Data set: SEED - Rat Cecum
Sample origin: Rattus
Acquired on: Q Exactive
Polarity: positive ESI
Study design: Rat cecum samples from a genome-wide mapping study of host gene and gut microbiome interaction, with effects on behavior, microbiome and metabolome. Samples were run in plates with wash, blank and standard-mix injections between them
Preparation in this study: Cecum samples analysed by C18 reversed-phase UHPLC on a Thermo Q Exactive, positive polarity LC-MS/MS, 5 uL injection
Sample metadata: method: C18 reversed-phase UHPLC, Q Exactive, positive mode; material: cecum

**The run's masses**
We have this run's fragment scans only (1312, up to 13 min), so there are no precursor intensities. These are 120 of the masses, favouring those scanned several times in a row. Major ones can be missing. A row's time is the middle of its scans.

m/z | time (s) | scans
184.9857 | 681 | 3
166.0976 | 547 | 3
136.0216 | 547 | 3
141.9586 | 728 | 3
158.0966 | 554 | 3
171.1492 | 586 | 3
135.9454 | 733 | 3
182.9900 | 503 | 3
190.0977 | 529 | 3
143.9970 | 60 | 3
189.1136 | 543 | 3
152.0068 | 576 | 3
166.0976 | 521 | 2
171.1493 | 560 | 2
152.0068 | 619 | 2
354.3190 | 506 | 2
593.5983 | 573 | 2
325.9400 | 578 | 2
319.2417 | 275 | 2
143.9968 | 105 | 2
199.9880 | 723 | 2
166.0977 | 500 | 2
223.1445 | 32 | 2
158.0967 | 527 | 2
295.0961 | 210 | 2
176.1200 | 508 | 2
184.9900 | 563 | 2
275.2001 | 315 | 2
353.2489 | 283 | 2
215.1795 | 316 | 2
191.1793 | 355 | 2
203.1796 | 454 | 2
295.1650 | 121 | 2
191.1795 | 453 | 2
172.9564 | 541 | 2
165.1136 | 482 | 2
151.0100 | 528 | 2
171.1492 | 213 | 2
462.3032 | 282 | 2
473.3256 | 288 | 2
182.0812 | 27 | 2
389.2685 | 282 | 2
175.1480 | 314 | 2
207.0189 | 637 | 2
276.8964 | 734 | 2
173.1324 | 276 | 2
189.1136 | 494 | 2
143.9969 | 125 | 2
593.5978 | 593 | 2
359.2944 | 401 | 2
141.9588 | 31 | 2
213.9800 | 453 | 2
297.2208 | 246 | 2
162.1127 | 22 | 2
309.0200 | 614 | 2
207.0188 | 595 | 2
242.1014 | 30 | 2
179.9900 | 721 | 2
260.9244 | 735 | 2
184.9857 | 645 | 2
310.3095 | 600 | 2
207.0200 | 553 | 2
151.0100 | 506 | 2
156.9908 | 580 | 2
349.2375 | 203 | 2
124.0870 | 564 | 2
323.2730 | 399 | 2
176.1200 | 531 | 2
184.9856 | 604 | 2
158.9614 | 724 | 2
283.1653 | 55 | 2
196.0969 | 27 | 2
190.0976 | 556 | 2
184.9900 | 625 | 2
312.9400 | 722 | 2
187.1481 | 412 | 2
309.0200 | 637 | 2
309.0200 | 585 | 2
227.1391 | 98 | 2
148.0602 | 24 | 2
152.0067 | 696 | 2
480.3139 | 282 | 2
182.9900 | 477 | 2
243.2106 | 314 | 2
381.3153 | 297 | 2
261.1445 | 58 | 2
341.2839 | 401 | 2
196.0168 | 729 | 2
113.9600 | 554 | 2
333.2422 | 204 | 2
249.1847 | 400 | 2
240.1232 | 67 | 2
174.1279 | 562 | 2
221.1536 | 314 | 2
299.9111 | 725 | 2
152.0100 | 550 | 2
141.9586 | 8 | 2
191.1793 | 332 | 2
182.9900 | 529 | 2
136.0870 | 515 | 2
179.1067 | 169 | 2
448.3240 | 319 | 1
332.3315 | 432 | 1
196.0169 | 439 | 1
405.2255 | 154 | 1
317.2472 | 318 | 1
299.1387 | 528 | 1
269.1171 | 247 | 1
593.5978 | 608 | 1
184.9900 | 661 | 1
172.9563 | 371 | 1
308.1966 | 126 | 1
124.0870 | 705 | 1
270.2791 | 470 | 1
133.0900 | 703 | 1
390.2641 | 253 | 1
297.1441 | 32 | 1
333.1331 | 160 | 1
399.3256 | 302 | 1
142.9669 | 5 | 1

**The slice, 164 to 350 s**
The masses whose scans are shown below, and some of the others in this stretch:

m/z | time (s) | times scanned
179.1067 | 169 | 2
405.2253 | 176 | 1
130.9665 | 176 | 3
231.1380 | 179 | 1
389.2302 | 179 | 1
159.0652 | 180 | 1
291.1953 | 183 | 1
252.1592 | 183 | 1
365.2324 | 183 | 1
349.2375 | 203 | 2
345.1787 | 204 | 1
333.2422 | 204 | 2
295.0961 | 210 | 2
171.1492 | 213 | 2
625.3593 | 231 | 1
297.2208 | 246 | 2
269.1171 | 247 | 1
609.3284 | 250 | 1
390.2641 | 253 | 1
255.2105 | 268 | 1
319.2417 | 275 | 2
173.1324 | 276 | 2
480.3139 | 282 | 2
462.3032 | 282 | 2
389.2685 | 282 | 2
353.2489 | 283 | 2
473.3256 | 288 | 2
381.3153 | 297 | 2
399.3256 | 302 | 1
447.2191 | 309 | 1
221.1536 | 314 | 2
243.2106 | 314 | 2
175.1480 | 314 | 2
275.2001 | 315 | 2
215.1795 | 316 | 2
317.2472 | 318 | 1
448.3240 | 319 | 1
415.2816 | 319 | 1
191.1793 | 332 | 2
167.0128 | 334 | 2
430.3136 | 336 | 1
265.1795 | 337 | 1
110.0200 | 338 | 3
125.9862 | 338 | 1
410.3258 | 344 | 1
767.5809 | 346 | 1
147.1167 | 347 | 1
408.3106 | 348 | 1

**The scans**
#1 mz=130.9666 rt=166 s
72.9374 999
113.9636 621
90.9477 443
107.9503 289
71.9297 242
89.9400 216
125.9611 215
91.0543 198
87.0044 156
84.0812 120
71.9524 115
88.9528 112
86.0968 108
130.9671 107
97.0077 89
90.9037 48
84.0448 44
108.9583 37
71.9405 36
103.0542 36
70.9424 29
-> Likely inorganic or metal-containing ion. (p = 0.80)

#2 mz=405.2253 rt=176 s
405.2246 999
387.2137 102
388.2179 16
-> Likely formula C21H34O6 ([M+Na]+, ion C21H34NaO6+). (p = 0.98).
Assigned peaks: m/z 387.2137 C21H32NaO5+ loss of H2O; m/z 405.2246 C21H34NaO6+ (precursor)
Chance of each structure for C21H34O6 [M+Na]+: Sarcostin, CC(O)C1(O)CCC2(O)C3(O)CC=C4CC(O)CCC4(C)C3CC(O)C12C: 16%; CC(O)C1(O)CCC2(O)C3CC=C4CC(O)CCC4(C)C3C(O)C2(O)C1C: 3%; not listed: 81%

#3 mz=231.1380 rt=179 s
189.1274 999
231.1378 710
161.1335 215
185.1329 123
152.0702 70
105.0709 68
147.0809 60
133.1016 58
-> The ion is C15H19O2+. (p = 1.00).
Assigned peaks: m/z 133.1016 C10H13+ loss of C5H6O2; m/z 147.0809 C10H11O+ loss of C5H8O; m/z 185.1329 C14H17+ loss of CH2O2; m/z 189.1274 C13H17O+ loss of C2H2O; m/z 231.1378 C15H19O2+ (precursor)

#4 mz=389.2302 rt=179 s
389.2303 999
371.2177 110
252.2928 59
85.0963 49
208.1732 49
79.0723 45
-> Likely formula C21H34O5 ([M+Na]+, ion C21H34NaO5+).

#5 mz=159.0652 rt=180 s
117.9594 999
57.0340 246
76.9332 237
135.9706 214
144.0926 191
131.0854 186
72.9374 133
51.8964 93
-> Best ion formula, uncertain: C7H11O4+. This scan alone may not settle the call.

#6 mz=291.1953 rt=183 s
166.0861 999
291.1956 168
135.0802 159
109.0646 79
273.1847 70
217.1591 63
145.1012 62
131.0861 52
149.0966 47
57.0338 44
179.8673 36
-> Best ion formula, uncertain: C18H27O3+. Some main peaks are unassigned, so the spectrum may be mixed.

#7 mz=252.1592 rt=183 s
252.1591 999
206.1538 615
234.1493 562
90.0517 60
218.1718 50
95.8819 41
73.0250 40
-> The ion is C14H22NO3+. (p = 0.98).
Assigned peaks: m/z 206.1538 C13H20NO+ loss of CH2O2; m/z 234.1493 C14H20NO2+ loss of H2O; m/z 252.1591 C14H22NO3+ (precursor)
Chance of each structure for C14H21NO3 [M+H]+: CCN1C(=O)C2C3CC4C(OC1(C(C)C)C42)C3O: 4%; COc1cc(C)nc(CC(CC(C)C)C(=O)O)c1: 3%; CCCCN1CCC2C=CCC(C(=O)O)C2C1=O: 3%; not listed: 90%

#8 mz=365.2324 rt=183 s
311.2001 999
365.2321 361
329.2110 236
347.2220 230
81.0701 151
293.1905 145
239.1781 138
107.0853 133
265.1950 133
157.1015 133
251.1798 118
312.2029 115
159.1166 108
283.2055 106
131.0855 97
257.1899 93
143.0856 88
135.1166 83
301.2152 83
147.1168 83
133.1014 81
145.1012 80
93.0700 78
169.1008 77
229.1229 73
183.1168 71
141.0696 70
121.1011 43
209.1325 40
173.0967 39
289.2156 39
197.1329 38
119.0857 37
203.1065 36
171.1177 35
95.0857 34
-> Level 3: related to the [M+H]+ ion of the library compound, CC(CCC(=O)O)C1CCC2C3C(=O)C(O)C4CC(O)CCC4(C)C3CCC12C, with -C3H6 (-42.0470 Da). (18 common, 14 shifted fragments) Likely C21H32O5, observed as [M+H]+. The formula is firmer than the structure.
Assigned peaks: m/z 81.0701 C6H9+; m/z 93.0700 C7H9+; m/z 95.0857 C7H11+; m/z 107.0853 C8H11+; m/z 119.0857 C9H11+; m/z 121.1011 C9H13+; m/z 131.0855 C10H11+; m/z 133.1014 C10H13+; m/z 135.1166 C10H15+; m/z 141.0696 C11H9+; m/z 143.0856 C11H11+; m/z 145.1012 C11H13+; m/z 147.1168 C11H15+; m/z 157.1015 C12H13+; m/z 159.1166 C12H15+; m/z 169.1008 C13H13+; m/z 171.1177 C13H15+; m/z 173.0967 C12H13O+; m/z 183.1168 C14H15+; m/z 197.1329 C15H17+; m/z 251.1798 C19H23+; m/z 265.1950 C20H25+; m/z 283.2055 C20H27O+; m/z 293.1905 C21H25O+; m/z 301.2152 C20H29O2+ loss of CH2O2 + H2O; m/z 311.2001 C21H27O2+ loss of 3 H2O; m/z 329.2110 C21H29O3+ loss of 2 H2O; m/z 347.2220 C21H31O4+ loss of H2O; m/z 365.2321 C21H33O5+ (precursor)

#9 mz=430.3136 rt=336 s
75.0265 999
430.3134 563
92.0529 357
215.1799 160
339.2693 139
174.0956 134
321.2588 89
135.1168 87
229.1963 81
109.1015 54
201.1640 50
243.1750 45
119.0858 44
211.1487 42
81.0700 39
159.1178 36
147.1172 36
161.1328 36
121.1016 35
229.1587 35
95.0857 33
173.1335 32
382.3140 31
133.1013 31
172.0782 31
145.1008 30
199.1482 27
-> Likely formula C27H47NO3S ([M+H-2H2O]+, ion C27H44NOS+). (p = 0.80).
Assigned peaks: m/z 75.0265 C3H7S+; m/z 92.0529 C3H10NS+; m/z 109.1015 C8H13+; m/z 119.0858 C9H11+; m/z 135.1168 C10H15+; m/z 174.0956 C8H16NOS+; m/z 201.1640 C15H21+; m/z 211.1487 C16H19+; m/z 215.1799 C16H23+; m/z 243.1750 C17H23O+; m/z 321.2588 C24H33+; m/z 339.2693 C24H35O+ loss of C3H9NS; m/z 430.3134 C27H44NOS+ (precursor)
Chance of each structure for C27H47NO3S [M+H-2H2O]+: CSCCNC(=O)CCC(C)C1CCC2C3C(O)CC4CC(O)CCC4(C)C3CCC12C: 24%; CSCCNC(=O)CCC(C)C1CCC2C3CC(O)C4CC(O)CCC4(C)C3CCC12C (in silico): 11%; CSCCNC(=O)CCC(C)C1CCC2C3CCC4CC(O)CCC4(C)C3CC(O)C12C: 4%; not listed: 61%

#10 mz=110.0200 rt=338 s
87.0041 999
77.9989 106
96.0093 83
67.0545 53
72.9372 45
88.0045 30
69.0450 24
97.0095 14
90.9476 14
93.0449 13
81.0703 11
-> Likely inorganic or metal-containing ion. This scan alone may not settle the call. (p = 0.90)

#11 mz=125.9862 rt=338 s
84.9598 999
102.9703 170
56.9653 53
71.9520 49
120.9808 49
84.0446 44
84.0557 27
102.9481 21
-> Likely calcium adduct ion: CaC3H4NO2+. (p = 0.65)

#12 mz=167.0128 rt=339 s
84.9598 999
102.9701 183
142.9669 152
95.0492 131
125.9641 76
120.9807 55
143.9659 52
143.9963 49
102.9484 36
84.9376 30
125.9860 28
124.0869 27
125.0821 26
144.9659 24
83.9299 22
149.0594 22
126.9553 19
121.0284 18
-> Likely inorganic or metal-containing ion. (p = 0.80)

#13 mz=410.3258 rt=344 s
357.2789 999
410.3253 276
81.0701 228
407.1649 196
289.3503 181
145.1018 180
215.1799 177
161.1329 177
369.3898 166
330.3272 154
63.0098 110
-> Tentatively Hyodeoxycholic acid, CC(CCC(=O)O)C1CCC2C3CC(O)C4CC(O)CCC4(C)C3CCC12C (C24H40O4, [M+NH4]+). (p = 0.64). Likely class: Steroids and steroid derivatives.
Assigned peaks: m/z 81.0701 C6H9+; m/z 145.1018 C11H13+; m/z 161.1329 C12H17+; m/z 215.1799 C16H23+; m/z 357.2789 C24H37O2+ loss of 2 H2O + NH3; m/z 410.3253 C24H44NO4+ (precursor)
Chance of each structure for C24H40O4 [M+NH4]+: Hyodeoxycholic acid, CC(CCC(=O)O)C1CCC2C3CC(O)C4CC(O)CCC4(C)C3CCC12C: 64%; ChenoDeoxyCholic acid, CC(CCC(=O)O)C1CCC2C3C(O)CC4CC(O)CCC4(C)C3CCC12C: 5%; CC1CCC2(C)C(C1)CC(O)C1C3CCC(C(C)CCC(=O)O)C3C(O)CC12: 4%; CC(CCC(=O)O)C1CCC2C3CCC4CC(O)CCC4(C)C3C(O)CC12C: 4%; not listed: 23%

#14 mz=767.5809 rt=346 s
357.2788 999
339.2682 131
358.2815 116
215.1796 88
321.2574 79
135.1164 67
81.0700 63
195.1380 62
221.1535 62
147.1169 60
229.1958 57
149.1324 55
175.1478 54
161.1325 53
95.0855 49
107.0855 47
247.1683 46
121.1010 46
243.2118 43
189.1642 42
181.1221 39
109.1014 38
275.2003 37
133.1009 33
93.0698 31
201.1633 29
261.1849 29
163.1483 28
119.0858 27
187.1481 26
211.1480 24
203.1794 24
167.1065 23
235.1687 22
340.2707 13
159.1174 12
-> [M+H]+ of C48H78O7; a weak lead is CC(CCC(=O)OC1CCC2(C)C(CCC3C2CC(O)C2(C)C(C(C)CCC(=O)O)CCC32)C1)C1CCC2C3CCC4CC(O)CCC4(C)C3CC(O)C12C or something close to it. (p = 0.51). Likely class: Steroids and steroid derivatives.
Assigned peaks: m/z 81.0700 C6H9+; m/z 95.0855 C7H11+; m/z 107.0855 C8H11+; m/z 121.1010 C9H13+; m/z 135.1164 C10H15+; m/z 147.1169 C11H15+; m/z 149.1324 C11H17+; m/z 161.1325 C12H17+; m/z 175.1478 C13H19+; m/z 189.1642 C14H21+; m/z 195.1380 C12H19O2+; m/z 215.1796 C16H23+; m/z 221.1535 C14H21O2+; m/z 229.1958 C17H25+; m/z 243.2118 C18H27+; m/z 247.1683 C16H23O2+; m/z 321.2574 C24H33+; m/z 339.2682 C24H35O+; m/z 357.2788 C24H37O2+

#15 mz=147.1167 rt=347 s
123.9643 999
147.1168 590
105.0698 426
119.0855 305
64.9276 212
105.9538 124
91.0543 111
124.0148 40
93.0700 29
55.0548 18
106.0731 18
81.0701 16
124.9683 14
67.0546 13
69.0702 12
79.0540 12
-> Best ion formula, uncertain: C11H15+.

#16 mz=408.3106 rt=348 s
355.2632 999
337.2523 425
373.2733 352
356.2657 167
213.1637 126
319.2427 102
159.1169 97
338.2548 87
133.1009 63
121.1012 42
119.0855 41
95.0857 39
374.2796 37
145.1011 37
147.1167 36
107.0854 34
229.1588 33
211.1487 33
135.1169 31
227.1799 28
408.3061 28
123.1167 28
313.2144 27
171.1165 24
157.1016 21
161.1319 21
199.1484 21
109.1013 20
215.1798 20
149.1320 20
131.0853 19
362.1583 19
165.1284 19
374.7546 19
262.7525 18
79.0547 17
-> [M+NH4]+ of C24H38O4; a weak lead is 7alpha-hydroxy-3-oxo-5beta-cholan-24-oate, CC(CCC(=O)O)C1CCC2C3C(O)CC4CC(=O)CCC4(C)C3CCC12C or something close to it. (p = 0.67). Likely class: Steroids and steroid derivatives.
Assigned peaks: m/z 119.0855 C9H11+; m/z 121.1012 C9H13+; m/z 133.1009 C10H13+; m/z 159.1169 C12H15+; m/z 213.1637 C16H21+; m/z 319.2427 C24H31+; m/z 337.2523 C24H33O+; m/z 355.2632 C24H35O2+ loss of 2 H2O + NH3; m/z 373.2733 C24H37O3+ loss of H2O + NH3; m/z 408.3061 C24H42NO4+ (precursor)

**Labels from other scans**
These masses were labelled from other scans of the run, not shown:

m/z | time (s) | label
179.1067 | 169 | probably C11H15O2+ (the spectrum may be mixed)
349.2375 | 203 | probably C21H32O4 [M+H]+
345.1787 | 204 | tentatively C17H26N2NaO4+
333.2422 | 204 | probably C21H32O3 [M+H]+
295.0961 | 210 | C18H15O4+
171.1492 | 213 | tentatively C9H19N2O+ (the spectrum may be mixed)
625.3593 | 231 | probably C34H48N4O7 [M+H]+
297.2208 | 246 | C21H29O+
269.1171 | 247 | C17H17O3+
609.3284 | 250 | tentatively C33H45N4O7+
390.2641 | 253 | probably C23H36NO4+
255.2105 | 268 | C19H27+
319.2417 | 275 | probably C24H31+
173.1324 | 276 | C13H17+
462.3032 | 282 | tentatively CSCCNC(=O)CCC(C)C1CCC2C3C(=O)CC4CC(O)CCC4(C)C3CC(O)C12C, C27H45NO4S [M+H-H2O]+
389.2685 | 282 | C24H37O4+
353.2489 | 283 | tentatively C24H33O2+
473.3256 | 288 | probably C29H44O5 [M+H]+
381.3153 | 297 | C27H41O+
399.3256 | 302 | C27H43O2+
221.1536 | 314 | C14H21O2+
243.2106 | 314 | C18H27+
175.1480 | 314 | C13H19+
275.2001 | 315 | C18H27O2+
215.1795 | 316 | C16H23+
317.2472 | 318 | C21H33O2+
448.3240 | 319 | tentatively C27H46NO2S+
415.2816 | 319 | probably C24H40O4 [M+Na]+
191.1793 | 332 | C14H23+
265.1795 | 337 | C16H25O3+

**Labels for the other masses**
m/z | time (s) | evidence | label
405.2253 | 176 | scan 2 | probably C21H34O6 [M+Na]+
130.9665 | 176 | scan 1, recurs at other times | probably an inorganic or metal-containing ion (perhaps background, or a peak's tail)
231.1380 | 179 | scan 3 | C15H19O2+
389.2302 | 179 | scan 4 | probably C21H34O5 [M+Na]+
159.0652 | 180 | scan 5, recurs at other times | tentatively C7H11O4+ (perhaps background, or a peak's tail)
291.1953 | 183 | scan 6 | tentatively C18H27O3+ (the spectrum may be mixed)
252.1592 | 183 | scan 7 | C14H22NO3+
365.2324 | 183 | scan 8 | probably C21H32O5 [M+H]+
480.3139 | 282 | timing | probably [M+H]+ of the molecule that gives 462.3032 (C27H45NO4S)
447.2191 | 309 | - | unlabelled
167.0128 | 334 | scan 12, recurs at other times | probably an inorganic or metal-containing ion (perhaps background, or a peak's tail)
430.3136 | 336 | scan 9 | probably C27H47NO3S [M+H-2H2O]+
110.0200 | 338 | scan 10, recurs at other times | probably an inorganic or metal-containing ion (perhaps background, or a peak's tail)
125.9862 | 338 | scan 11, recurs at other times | probably a calcium adduct ion (perhaps background, or a peak's tail)
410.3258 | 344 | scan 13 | tentatively Hyodeoxycholic acid, C24H40O4 [M+NH4]+
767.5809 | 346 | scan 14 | tentatively CC(CCC(=O)OC1CCC2(C)C(CCC3C2CC(O)C2(C)C(C(C)CCC(=O)O)CCC32)C1)C1CCC2C3CCC4CC(O)CCC4(C)C3CC(O)C12C or an isomer, C48H78O7 [M+H]+
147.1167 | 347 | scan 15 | tentatively C11H15+
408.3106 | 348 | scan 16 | tentatively 7alpha-hydroxy-3-oxo-5beta-cholan-24-oate or an isomer, C24H38O4 [M+NH4]+

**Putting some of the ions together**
- At 282 s, 2 masses probably come from one molecule, tentatively CSCCNC(=O)CCC(C)C1CCC2C3C(=O)CC4CC(O)CCC4(C)C3CC(O)C12C (C27H45NO4S): 462.3032 [M+H-H2O]+ and 480.3139 [M+H]+.